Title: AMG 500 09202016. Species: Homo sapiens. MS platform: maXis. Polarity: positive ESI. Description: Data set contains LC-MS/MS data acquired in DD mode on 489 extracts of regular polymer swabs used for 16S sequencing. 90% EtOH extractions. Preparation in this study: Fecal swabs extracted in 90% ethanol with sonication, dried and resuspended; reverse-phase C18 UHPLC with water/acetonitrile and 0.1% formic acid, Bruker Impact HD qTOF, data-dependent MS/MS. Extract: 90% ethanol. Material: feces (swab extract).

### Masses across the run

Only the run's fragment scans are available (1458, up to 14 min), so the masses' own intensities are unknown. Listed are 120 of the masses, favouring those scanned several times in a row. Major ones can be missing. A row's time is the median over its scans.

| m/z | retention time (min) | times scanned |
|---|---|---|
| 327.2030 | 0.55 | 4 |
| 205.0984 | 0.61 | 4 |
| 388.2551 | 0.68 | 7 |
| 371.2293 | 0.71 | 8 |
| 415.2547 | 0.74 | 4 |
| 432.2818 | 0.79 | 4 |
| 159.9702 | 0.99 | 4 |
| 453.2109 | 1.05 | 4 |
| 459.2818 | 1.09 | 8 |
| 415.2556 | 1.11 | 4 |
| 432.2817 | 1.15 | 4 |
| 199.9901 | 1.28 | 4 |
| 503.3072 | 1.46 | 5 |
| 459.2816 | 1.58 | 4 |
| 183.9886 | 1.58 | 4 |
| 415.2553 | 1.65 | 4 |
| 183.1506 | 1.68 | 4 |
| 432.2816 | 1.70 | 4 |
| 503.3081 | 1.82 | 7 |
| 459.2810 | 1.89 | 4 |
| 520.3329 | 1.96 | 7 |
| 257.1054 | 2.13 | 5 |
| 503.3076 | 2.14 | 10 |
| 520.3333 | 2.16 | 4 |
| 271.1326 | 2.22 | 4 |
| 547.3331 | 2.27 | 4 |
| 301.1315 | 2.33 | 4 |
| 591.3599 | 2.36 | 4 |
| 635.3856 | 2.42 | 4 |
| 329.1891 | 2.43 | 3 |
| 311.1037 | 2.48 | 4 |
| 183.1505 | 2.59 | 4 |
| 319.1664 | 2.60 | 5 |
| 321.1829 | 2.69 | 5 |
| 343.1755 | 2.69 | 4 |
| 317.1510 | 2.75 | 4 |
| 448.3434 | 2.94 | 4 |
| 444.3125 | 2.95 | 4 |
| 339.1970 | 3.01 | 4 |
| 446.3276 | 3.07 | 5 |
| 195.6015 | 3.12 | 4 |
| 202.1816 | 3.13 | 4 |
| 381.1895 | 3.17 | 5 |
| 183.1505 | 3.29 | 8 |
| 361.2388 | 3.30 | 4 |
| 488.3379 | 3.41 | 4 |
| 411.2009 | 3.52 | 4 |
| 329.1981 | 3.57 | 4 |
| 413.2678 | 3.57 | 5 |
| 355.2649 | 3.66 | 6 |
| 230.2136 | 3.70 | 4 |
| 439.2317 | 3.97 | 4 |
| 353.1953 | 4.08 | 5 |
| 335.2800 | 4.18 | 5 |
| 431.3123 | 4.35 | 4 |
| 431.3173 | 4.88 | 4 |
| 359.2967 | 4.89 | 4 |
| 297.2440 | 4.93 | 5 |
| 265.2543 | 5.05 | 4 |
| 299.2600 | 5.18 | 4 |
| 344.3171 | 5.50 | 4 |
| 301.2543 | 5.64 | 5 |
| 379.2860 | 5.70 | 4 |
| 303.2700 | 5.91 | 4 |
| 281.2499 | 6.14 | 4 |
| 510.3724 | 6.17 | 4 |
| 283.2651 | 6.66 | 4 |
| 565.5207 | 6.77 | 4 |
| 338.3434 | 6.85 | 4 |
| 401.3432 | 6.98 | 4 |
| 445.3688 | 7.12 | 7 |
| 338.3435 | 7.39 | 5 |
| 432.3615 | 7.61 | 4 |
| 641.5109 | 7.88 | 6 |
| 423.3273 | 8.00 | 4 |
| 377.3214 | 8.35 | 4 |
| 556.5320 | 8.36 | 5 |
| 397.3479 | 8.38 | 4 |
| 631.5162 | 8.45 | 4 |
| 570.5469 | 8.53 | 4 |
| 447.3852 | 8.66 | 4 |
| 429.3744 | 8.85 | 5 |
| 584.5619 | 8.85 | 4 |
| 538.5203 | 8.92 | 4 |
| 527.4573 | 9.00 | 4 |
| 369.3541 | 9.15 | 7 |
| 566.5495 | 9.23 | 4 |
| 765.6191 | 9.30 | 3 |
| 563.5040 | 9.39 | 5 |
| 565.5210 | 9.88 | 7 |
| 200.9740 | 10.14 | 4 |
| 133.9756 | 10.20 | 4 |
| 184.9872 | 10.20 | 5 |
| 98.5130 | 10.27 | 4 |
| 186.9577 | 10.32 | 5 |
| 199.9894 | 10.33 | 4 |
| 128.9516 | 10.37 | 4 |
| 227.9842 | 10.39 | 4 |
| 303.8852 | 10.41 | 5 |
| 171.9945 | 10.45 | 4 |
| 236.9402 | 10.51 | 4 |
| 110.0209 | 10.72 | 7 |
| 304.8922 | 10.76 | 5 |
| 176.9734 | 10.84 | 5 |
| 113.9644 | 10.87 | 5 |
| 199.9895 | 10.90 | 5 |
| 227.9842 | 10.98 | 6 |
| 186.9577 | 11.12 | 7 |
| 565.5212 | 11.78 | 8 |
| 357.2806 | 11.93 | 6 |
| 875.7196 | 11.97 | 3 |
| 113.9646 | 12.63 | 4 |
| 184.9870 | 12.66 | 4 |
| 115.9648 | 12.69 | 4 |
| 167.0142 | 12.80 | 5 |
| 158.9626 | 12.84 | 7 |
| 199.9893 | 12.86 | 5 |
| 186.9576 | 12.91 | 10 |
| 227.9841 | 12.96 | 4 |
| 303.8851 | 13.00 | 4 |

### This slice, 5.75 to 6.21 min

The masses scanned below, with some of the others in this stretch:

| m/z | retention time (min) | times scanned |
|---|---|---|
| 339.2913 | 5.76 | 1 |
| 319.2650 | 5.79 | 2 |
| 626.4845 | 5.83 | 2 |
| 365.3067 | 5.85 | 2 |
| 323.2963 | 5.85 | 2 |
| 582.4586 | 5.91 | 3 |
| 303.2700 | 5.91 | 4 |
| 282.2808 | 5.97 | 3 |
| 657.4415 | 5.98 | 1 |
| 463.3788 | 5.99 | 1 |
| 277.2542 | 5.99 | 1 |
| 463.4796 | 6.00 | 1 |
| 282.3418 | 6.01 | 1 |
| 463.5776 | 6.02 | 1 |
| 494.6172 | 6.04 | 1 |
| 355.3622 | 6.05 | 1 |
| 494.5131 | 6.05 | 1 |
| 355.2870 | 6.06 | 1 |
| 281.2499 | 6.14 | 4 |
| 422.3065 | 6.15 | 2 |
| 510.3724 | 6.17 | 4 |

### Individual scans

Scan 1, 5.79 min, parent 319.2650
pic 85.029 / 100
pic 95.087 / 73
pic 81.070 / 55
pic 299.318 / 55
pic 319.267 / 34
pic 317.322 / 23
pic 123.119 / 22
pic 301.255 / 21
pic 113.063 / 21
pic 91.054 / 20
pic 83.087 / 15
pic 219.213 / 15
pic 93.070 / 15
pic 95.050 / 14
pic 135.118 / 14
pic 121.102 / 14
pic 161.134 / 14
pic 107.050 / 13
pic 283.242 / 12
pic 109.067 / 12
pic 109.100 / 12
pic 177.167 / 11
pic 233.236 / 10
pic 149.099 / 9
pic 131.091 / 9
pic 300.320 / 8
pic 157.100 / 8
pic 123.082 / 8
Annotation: The ion is C21H35O2+. (p = 1.00).
Assigned peaks: 319.267: C21H35O2+ (precursor); 301.255: C21H33O+ loss of H2O; 283.242: C21H31+ loss of 2 H2O; 219.213: C16H27+; 161.134: C12H17+; 135.118: C10H15+; 123.082: C8H11O+; 121.102: C9H13+; 109.100: C8H13+; 109.067: C7H9O+; 107.050: C7H7O+; 95.087: C7H11+; 95.050: C6H7O+; 93.070: C7H9+; 91.054: C7H7+; 85.029: C4H5O2+; 83.087: C6H11+; 81.070: C6H9+

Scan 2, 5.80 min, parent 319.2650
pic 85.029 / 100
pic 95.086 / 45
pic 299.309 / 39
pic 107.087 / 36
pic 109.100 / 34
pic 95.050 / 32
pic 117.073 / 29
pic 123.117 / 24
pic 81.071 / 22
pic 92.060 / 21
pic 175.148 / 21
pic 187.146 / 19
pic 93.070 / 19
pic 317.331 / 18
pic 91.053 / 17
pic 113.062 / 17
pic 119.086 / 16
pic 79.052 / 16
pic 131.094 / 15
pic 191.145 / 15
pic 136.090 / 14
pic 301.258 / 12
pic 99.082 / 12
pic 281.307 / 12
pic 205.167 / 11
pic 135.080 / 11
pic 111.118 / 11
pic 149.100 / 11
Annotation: Small ions: 113.062 C6H9O2+, 111.118 C8H15+, 107.087 C8H11+, 99.082 C6H11O+, 95.086 C7H11+, 81.071 C6H9+.

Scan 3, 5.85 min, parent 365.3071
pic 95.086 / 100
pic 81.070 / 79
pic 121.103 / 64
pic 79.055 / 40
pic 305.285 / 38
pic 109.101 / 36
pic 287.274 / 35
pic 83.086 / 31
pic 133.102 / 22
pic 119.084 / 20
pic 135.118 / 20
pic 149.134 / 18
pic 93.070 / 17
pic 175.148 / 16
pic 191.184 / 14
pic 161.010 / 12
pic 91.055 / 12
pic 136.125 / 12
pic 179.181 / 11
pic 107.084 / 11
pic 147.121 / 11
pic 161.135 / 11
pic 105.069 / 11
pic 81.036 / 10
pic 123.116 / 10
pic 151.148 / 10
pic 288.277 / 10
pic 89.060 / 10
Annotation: The ion is C23H41O3+. (p = 1.00).
Assigned peaks: 305.285: C21H37O+ loss of C2H4O2; 287.274: C21H35+ loss of C2H6O3; 179.181: C13H23+; 175.148: C13H19+; 161.135: C12H17+; 151.148: C11H19+; 149.134: C11H17+; 135.118: C10H15+; 133.102: C10H13+; 121.103: C9H13+; 109.101: C8H13+; 95.086: C7H11+; 93.070: C7H9+; 91.055: C7H7+; 83.086: C6H11+; 81.070: C6H9+; 79.055: C6H7+

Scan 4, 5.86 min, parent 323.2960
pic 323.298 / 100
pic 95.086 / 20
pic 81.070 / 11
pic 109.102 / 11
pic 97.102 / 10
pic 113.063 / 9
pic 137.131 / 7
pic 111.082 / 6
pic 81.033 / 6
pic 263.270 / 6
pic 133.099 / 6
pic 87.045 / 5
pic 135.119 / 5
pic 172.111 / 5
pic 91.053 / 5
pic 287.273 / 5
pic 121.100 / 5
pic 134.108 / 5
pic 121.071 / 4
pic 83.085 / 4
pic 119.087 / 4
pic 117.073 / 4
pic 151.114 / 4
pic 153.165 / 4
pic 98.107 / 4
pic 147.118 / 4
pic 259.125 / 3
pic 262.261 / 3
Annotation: Ion formula probably C21H39O2+.

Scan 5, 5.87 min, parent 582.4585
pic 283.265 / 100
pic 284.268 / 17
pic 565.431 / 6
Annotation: [M+NH4]+ of C30H60O9; probably CCCCCCCCCCCCCCCC(=O)OCCOCCOCCOCCOCCOCCOCCO or a near isomer. (p = 0.75).
Assigned peaks: 565.431: C30H61O9+ loss of NH3; 283.265: C18H35O2+

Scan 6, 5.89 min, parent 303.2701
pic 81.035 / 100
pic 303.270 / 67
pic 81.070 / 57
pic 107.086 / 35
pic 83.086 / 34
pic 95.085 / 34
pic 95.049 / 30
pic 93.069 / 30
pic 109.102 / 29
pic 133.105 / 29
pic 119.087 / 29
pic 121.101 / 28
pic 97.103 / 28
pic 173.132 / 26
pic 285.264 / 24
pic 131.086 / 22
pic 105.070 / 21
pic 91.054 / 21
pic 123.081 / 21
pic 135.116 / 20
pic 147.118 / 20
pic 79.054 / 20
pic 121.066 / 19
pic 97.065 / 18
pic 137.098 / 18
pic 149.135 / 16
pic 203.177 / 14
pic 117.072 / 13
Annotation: The ion is C21H35O+. (p = 1.00).
Assigned peaks: 303.270: C21H35O+ (precursor); 173.132: C13H17+; 147.118: C11H15+; 137.098: C9H13O+; 131.086: C10H11+; 123.081: C8H11O+; 121.101: C9H13+; 121.066: C8H9O+; 119.087: C9H11+; 117.072: C9H9+; 109.102: C8H13+; 107.086: C8H11+; 105.070: C8H9+; 97.065: C6H9O+; 95.085: C7H11+; 95.049: C6H7O+; 93.069: C7H9+; 91.054: C7H7+; 83.086: C6H11+; 81.070: C6H9+; 81.035: C5H5O+; 79.054: C6H7+
Chance of each structure for C21H34O [M+H]+: 2-[(8Z,11Z)-heptadeca-8,11-dienyl]furan, CCCCCC=CCC=CCCCCCCCc1ccco1, p=0.11; something else, p=0.89

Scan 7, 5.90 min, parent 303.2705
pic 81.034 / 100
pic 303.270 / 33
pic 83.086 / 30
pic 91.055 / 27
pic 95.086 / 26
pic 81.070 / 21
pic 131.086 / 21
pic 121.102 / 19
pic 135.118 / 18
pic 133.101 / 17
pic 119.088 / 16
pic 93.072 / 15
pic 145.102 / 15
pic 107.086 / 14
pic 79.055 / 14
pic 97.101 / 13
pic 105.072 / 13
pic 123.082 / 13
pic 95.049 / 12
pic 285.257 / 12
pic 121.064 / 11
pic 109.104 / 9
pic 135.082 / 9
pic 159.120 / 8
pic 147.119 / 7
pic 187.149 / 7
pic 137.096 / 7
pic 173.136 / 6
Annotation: The ion is C21H35O+. (p = 1.00).
Assigned peaks: 303.270: C21H35O+ (precursor); 187.149: C14H19+; 147.119: C11H15+; 145.102: C11H13+; 137.096: C9H13O+; 135.118: C10H15+; 135.082: C9H11O+; 133.101: C10H13+; 131.086: C10H11+; 123.082: C8H11O+; 121.102: C9H13+; 121.064: C8H9O+; 107.086: C8H11+; 105.072: C8H9+; 97.101: C7H13+; 95.086: C7H11+; 95.049: C6H7O+; 93.072: C7H9+; 91.055: C7H7+; 83.086: C6H11+; 81.070: C6H9+; 81.034: C5H5O+; 79.055: C6H7+
Chance of each structure for C21H34O [M+H]+: 2-[(8Z,11Z)-heptadeca-8,11-dienyl]furan, CCCCCC=CCC=CCCCCCCCc1ccco1, p=0.11; something else, p=0.89

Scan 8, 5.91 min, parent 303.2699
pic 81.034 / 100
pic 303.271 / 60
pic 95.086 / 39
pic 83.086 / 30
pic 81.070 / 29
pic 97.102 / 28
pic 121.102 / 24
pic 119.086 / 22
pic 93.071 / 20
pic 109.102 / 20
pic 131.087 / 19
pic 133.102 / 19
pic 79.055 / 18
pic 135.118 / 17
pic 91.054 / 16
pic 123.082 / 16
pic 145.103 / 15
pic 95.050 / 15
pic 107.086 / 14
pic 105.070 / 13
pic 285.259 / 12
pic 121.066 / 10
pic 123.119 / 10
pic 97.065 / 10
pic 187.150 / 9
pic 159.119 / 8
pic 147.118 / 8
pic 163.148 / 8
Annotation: The ion is C21H35O+. (p = 1.00).
Assigned peaks: 303.271: C21H35O+ (precursor); 285.259: C21H33+ loss of H2O; 187.150: C14H19+; 163.148: C12H19+; 159.119: C12H15+; 147.118: C11H15+; 145.103: C11H13+; 135.118: C10H15+; 133.102: C10H13+; 131.087: C10H11+; 123.119: C9H15+; 123.082: C8H11O+; 121.102: C9H13+; 121.066: C8H9O+; 119.086: C9H11+; 109.102: C8H13+; 107.086: C8H11+; 105.070: C8H9+; 97.102: C7H13+; 97.065: C6H9O+; 95.086: C7H11+; 95.050: C6H7O+; 93.071: C7H9+; 91.054: C7H7+; 83.086: C6H11+; 81.070: C6H9+; 81.034: C5H5O+; 79.055: C6H7+
Chance of each structure for C21H34O [M+H]+: 2-[(8Z,11Z)-heptadeca-8,11-dienyl]furan, CCCCCC=CCC=CCCCCCCCc1ccco1, p=0.11; something else, p=0.89

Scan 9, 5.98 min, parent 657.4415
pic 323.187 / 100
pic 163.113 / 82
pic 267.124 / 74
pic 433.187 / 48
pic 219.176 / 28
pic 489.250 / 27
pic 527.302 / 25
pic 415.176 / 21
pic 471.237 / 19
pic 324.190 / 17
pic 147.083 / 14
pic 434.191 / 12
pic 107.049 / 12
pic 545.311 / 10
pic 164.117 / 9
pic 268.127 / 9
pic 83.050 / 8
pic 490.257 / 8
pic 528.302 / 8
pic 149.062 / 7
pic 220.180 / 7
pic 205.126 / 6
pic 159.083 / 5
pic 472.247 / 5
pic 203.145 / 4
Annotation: [M+H]+ of C39H60O8; best candidate, uncertain: CC(C)(C)c1cc(CCC(=O)OCC(CO)(CO)COC(=O)CCc2cc(C(C)(C)C)c(O)c(C(C)(C)C)c2)cc(C(C)(C)C)c1O. (p = 0.63).
Assigned peaks: 545.311: C31H45O8+; 527.302: C31H43O7+; 489.250: C27H37O8+; 471.237: C27H35O7+; 433.187: C23H29O8+; 415.176: C23H27O7+; 323.187: C18H27O5+; 267.124: C14H19O5+; 219.176: C15H23O+; 203.145: C14H19O+; 163.113: C11H15O+; 149.062: C9H9O2+; 147.083: C10H11O+; 107.049: C7H7O+; 83.050: C5H7O+
Chance of each structure for C39H60O8 [M+H]+: CC(C)(C)c1cc(CCC(=O)OCC(CO)(CO)COC(=O)CCc2cc(C(C)(C)C)c(O)c(C(C)(C)C)c2)cc(C(C)(C)C)c1O, p=0.63; CC(C)(C)c1cc(CCC(=O)OCC(C)(COC(=O)CCc2cc(C(C)(C)C)c(O)c(C(C)(C)C)c2)C(O)O)cc(C(C)(C)C)c1O, p=0.07; something else, p=0.30

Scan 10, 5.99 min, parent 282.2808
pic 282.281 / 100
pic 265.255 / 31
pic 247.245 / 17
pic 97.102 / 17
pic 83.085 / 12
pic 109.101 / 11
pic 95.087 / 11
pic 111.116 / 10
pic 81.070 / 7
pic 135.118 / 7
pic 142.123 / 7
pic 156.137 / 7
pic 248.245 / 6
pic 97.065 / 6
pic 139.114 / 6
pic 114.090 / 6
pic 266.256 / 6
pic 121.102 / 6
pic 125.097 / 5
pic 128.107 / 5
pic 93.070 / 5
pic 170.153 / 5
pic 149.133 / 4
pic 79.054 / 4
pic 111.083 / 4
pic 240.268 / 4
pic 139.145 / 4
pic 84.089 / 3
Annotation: The ion is C18H36NO+. (p = 0.99).
Assigned peaks: 282.281: C18H36NO+ (precursor); 265.255: C18H33O+ loss of NH3; 247.245: C18H31+ loss of H2O + NH3; 240.268: C16H34N+ loss of C2H2O; 149.133: C11H17+; 142.123: C8H16NO+; 135.118: C10H15+; 128.107: C7H14NO+; 125.097: C8H13O+; 121.102: C9H13+; 111.116: C8H15+; 109.101: C8H13+; 97.102: C7H13+; 97.065: C6H9O+; 95.087: C7H11+; 93.070: C7H9+; 83.085: C6H11+; 81.070: C6H9+; 79.054: C6H7+

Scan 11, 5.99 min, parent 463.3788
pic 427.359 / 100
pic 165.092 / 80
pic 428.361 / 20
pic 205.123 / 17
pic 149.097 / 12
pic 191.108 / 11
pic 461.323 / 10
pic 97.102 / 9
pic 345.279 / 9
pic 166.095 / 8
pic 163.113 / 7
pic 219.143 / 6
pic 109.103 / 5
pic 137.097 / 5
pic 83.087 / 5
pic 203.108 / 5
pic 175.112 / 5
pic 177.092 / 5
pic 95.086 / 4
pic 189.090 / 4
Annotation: Tentatively Cc1c(C)c2c(c(C)c1O)CCC(C)(CCCC(C)CCCC(C)(O)CCCC(C)(C)O)O2 or a related isomer (C29H50O4, [M+H]+). (p = 0.51). Likely class: Prenol lipids.
Assigned peaks: 427.359: C29H47O2+ loss of 2 H2O; 345.279: C23H37O2+; 205.123: C13H17O2+; 203.108: C13H15O2+; 191.108: C12H15O2+; 177.092: C11H13O2+; 175.112: C12H15O+; 165.092: C10H13O2+; 163.113: C11H15O+; 149.097: C10H13O+; 137.097: C9H13O+; 109.103: C8H13+; 97.102: C7H13+; 95.086: C7H11+; 83.087: C6H11+
Chance of each structure for C29H50O4 [M+H]+: Cc1c(C)c2c(c(C)c1O)CCC(C)(CCCC(C)CCCC(C)(O)CCCC(C)(C)O)O2, p=0.37; CC1=C(C)C(=O)C(CCC(C)(O)CCCC(C)CCCC(C)CCCC(C)(C)O)=C(C)C1=O, p=0.10; Cc1c(C)c2c(c(C)c1O)CCC(C)(CCCC(C)CC(O)CC(C)CCCC(C)(C)O)O2, p=0.09; Cc1c(C)c2c(c(C)c1O)CC(O)C(C)(CCCC(C)CCCC(C)CCCC(C)CO)O2 (in silico), p=0.04; something else, p=0.40

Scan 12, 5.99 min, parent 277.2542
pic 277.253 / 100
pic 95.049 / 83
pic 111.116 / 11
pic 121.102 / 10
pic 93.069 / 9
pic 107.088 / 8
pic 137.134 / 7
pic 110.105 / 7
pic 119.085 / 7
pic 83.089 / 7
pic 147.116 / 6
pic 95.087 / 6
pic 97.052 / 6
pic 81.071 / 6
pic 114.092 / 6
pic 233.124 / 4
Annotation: Ion formula probably C19H33O+. (p = 0.80).
Assigned peaks: 277.253: C19H33O+ (precursor); 147.116: C11H15+; 137.134: C10H17+; 121.102: C9H13+; 95.087: C7H11+; 95.049: C6H7O+; 93.069: C7H9+; 81.071: C6H9+

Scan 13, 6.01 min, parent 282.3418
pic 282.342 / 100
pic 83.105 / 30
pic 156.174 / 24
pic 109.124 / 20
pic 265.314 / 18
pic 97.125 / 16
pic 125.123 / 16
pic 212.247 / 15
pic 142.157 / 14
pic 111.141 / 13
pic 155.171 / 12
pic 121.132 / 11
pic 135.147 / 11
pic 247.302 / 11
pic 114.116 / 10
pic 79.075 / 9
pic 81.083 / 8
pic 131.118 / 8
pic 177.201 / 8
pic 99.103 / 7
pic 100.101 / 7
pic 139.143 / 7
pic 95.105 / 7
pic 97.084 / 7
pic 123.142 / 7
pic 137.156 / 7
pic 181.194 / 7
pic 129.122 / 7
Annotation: Losses from the precursor: NH3 to 265.314.

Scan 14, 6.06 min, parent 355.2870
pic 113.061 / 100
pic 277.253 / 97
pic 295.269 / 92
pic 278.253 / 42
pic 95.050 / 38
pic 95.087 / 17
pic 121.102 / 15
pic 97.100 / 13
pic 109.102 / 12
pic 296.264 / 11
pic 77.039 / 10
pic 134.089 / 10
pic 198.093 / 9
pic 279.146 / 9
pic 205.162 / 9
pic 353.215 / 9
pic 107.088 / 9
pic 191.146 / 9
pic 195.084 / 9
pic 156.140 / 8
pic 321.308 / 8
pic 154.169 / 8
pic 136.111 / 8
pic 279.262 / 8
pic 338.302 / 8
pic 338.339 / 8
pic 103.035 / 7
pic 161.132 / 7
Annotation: The ion is C21H39O4+. (p = 0.93). Likely class: Glycerolipids. A better scan would help confirm this.
Assigned peaks: 277.253: C19H33O+ loss of C2H6O3; 191.146: C13H19O+; 161.132: C12H17+; 121.102: C9H13+; 113.061: C6H9O2+; 109.102: C8H13+; 95.087: C7H11+; 95.050: C6H7O+; 77.039: C6H5+

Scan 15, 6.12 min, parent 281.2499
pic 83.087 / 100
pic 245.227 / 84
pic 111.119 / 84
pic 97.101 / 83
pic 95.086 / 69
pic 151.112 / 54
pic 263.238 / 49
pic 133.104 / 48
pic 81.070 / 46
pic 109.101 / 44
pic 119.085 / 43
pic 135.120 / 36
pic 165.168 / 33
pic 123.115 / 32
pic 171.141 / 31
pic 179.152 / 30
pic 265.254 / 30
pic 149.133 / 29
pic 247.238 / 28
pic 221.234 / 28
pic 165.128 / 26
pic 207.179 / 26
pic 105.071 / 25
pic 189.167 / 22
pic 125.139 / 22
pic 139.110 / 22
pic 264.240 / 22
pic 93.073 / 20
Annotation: The ion is C18H33O2+. (p = 1.00).
Assigned peaks: 263.238: C18H31O+ loss of H2O; 245.227: C18H29+ loss of 2 H2O; 165.128: C11H17O+; 151.112: C10H15O+; 149.133: C11H17+; 119.085: C9H11+; 111.119: C8H15+; 109.101: C8H13+; 105.071: C8H9+; 97.101: C7H13+; 95.086: C7H11+; 83.087: C6H11+; 81.070: C6H9+

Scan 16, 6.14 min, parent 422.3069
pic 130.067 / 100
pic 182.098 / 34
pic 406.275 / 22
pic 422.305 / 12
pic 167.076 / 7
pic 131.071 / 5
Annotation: Likely formula C28H39NO2 ([M+H]+, ion C28H40NO2+). (p = 0.90).
Assigned peaks: 422.305: C28H40NO2+ (precursor); 406.275: C27H36NO2+ loss of CH4; 182.098: C13H12N+; 130.067: C9H8N+

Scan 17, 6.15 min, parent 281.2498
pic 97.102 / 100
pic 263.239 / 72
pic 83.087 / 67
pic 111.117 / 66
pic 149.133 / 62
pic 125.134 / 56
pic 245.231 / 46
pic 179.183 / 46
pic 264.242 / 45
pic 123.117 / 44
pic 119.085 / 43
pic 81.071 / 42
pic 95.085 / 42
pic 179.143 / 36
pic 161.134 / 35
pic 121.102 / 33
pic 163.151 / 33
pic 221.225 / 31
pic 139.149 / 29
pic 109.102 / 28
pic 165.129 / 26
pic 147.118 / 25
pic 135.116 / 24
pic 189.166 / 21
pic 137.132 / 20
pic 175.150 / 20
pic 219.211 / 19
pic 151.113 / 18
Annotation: The ion is C18H33O2+. (p = 1.00).
Assigned peaks: 263.239: C18H31O+ loss of H2O; 219.211: C16H27+ loss of C2H6O2; 179.143: C12H19O+; 165.129: C11H17O+; 151.113: C10H15O+; 149.133: C11H17+; 147.118: C11H15+; 139.149: C10H19+; 135.116: C10H15+; 125.134: C9H17+; 123.117: C9H15+; 121.102: C9H13+; 119.085: C9H11+; 111.117: C8H15+; 109.102: C8H13+; 97.102: C7H13+; 95.085: C7H11+; 83.087: C6H11+; 81.071: C6H9+

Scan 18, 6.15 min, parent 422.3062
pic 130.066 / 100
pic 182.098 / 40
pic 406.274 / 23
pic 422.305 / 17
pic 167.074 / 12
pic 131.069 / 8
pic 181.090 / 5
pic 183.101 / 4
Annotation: Likely formula C28H39NO2 ([M+H]+, ion C28H40NO2+). (p = 0.89).
Assigned peaks: 422.305: C28H40NO2+ (precursor); 406.274: C27H36NO2+ loss of CH4; 182.098: C13H12N+; 130.066: C9H8N+

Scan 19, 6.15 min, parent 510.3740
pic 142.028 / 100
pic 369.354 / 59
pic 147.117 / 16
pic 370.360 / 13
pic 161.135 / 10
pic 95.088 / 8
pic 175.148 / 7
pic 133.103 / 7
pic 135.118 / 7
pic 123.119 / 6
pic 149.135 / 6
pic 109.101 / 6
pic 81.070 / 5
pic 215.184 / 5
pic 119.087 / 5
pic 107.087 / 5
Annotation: Level 2: C29H52NO4P | [M+H]+ | CC(C)CCCC(C)C1CCC2C3CC=C4CC(OP(=O)(O)OCCN)CCC4(C)C3CCC12C.
Assigned peaks: 369.354: C27H45+; 175.148: C13H19+; 149.135: C11H17+; 147.117: C11H15+; 142.028: C2H9NO4P+; 135.118: C10H15+; 133.103: C10H13+; 123.119: C9H15+; 119.087: C9H11+; 109.101: C8H13+; 107.087: C8H11+; 81.070: C6H9+

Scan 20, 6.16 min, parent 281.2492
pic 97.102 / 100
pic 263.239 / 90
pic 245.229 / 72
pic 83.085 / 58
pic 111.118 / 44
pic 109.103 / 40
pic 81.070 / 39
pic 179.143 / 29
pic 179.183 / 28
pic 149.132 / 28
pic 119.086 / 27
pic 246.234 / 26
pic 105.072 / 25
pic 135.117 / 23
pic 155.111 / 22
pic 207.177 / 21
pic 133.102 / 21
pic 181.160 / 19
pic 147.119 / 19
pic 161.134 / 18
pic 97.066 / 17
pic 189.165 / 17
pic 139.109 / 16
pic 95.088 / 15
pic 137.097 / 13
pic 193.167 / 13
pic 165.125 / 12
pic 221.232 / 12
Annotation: Likely formula C18H32O2 ([M+H]+, ion C18H33O2+). (p = 0.80).
Assigned peaks: 263.239: C18H31O+ loss of H2O; 245.229: C18H29+ loss of 2 H2O; 207.177: C14H23O+ loss of C4H10O; 181.160: C12H21O+; 179.143: C12H19O+; 149.132: C11H17+; 137.097: C9H13O+; 135.117: C10H15+; 133.102: C10H13+; 119.086: C9H11+; 111.118: C8H15+; 105.072: C8H9+; 97.102: C7H13+; 97.066: C6H9O+; 83.085: C6H11+; 81.070: C6H9+

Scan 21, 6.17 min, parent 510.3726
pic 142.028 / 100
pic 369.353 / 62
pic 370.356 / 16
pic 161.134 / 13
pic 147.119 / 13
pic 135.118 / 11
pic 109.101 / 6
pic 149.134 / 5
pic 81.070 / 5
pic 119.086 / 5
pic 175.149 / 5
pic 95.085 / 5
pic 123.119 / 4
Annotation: Level 2: C29H52NO4P | [M+H]+ | CC(C)CCCC(C)C1CCC2C3CC=C4CC(OP(=O)(O)OCCN)CCC4(C)C3CCC12C.
Assigned peaks: 369.353: C27H45+; 175.149: C13H19+; 161.134: C12H17+; 149.134: C11H17+; 147.119: C11H15+; 142.028: C2H9NO4P+; 135.118: C10H15+; 119.086: C9H11+; 109.101: C8H13+; 95.085: C7H11+; 81.070: C6H9+

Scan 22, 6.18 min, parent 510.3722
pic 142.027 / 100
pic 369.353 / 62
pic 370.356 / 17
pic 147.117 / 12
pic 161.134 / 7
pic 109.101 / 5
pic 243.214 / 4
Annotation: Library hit: CC(C)CCCC(C)C1CCC2C3CC=C4CC(OP(=O)(O)OCCN)CCC4(C)C3CCC12C; C29H52NO4P; [M+H]+. Regioisomers cannot be ruled out by MS2.
Assigned peaks: 369.353: C27H45+; 243.214: C18H27+; 161.134: C12H17+; 147.117: C11H15+; 142.027: C2H9NO4P+; 109.101: C8H13+

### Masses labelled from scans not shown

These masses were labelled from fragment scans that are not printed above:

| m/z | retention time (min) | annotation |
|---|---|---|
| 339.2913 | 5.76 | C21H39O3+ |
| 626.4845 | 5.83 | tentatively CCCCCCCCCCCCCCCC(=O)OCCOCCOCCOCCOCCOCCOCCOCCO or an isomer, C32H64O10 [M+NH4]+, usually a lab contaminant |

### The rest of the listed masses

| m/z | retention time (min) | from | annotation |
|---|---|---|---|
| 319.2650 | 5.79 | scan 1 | C21H35O2+ |
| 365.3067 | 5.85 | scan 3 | C23H41O3+ |
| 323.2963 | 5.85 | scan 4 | tentatively C21H39O2+ |
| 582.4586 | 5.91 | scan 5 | likely CCCCCCCCCCCCCCCC(=O)OCCOCCOCCOCCOCCOCCOCCO or an isomer, C30H60O9 [M+NH4]+, usually a lab contaminant |
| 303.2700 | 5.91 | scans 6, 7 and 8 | C21H35O+ |
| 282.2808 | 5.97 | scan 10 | C18H36NO+ |
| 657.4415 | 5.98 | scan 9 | tentatively CC(C)(C)c1cc(CCC(=O)OCC(CO)(CO)COC(=O)CCc2cc(C(C)(C)C)c(O)c(C(C)(C)C)c2)cc(C(C)(C)C)c1O, C39H60O8 [M+H]+, usually a lab contaminant |
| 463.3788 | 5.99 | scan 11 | tentatively Cc1c(C)c2c(c(C)c1O)CCC(C)(CCCC(C)CCCC(C)(O)CCCC(C)(C)O)O2 or an isomer, C29H50O4 [M+H]+ |
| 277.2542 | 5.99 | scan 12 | tentatively C19H33O+ |
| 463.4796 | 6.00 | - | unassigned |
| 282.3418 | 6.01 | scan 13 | unassigned |
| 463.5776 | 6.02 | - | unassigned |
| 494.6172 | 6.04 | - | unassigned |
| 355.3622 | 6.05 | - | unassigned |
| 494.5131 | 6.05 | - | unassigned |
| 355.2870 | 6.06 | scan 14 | probably C21H39O4+ |
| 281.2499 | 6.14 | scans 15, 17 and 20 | probably C18H32O2 [M+H]+ |
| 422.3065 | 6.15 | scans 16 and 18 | probably C28H39NO2 [M+H]+ |
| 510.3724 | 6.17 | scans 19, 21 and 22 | putatively CC(C)CCCC(C)C1CCC2C3CC=C4CC(OP(=O)(O)OCCN)CCC4(C)C3CCC12C, C29H52NO4P [M+H]+ |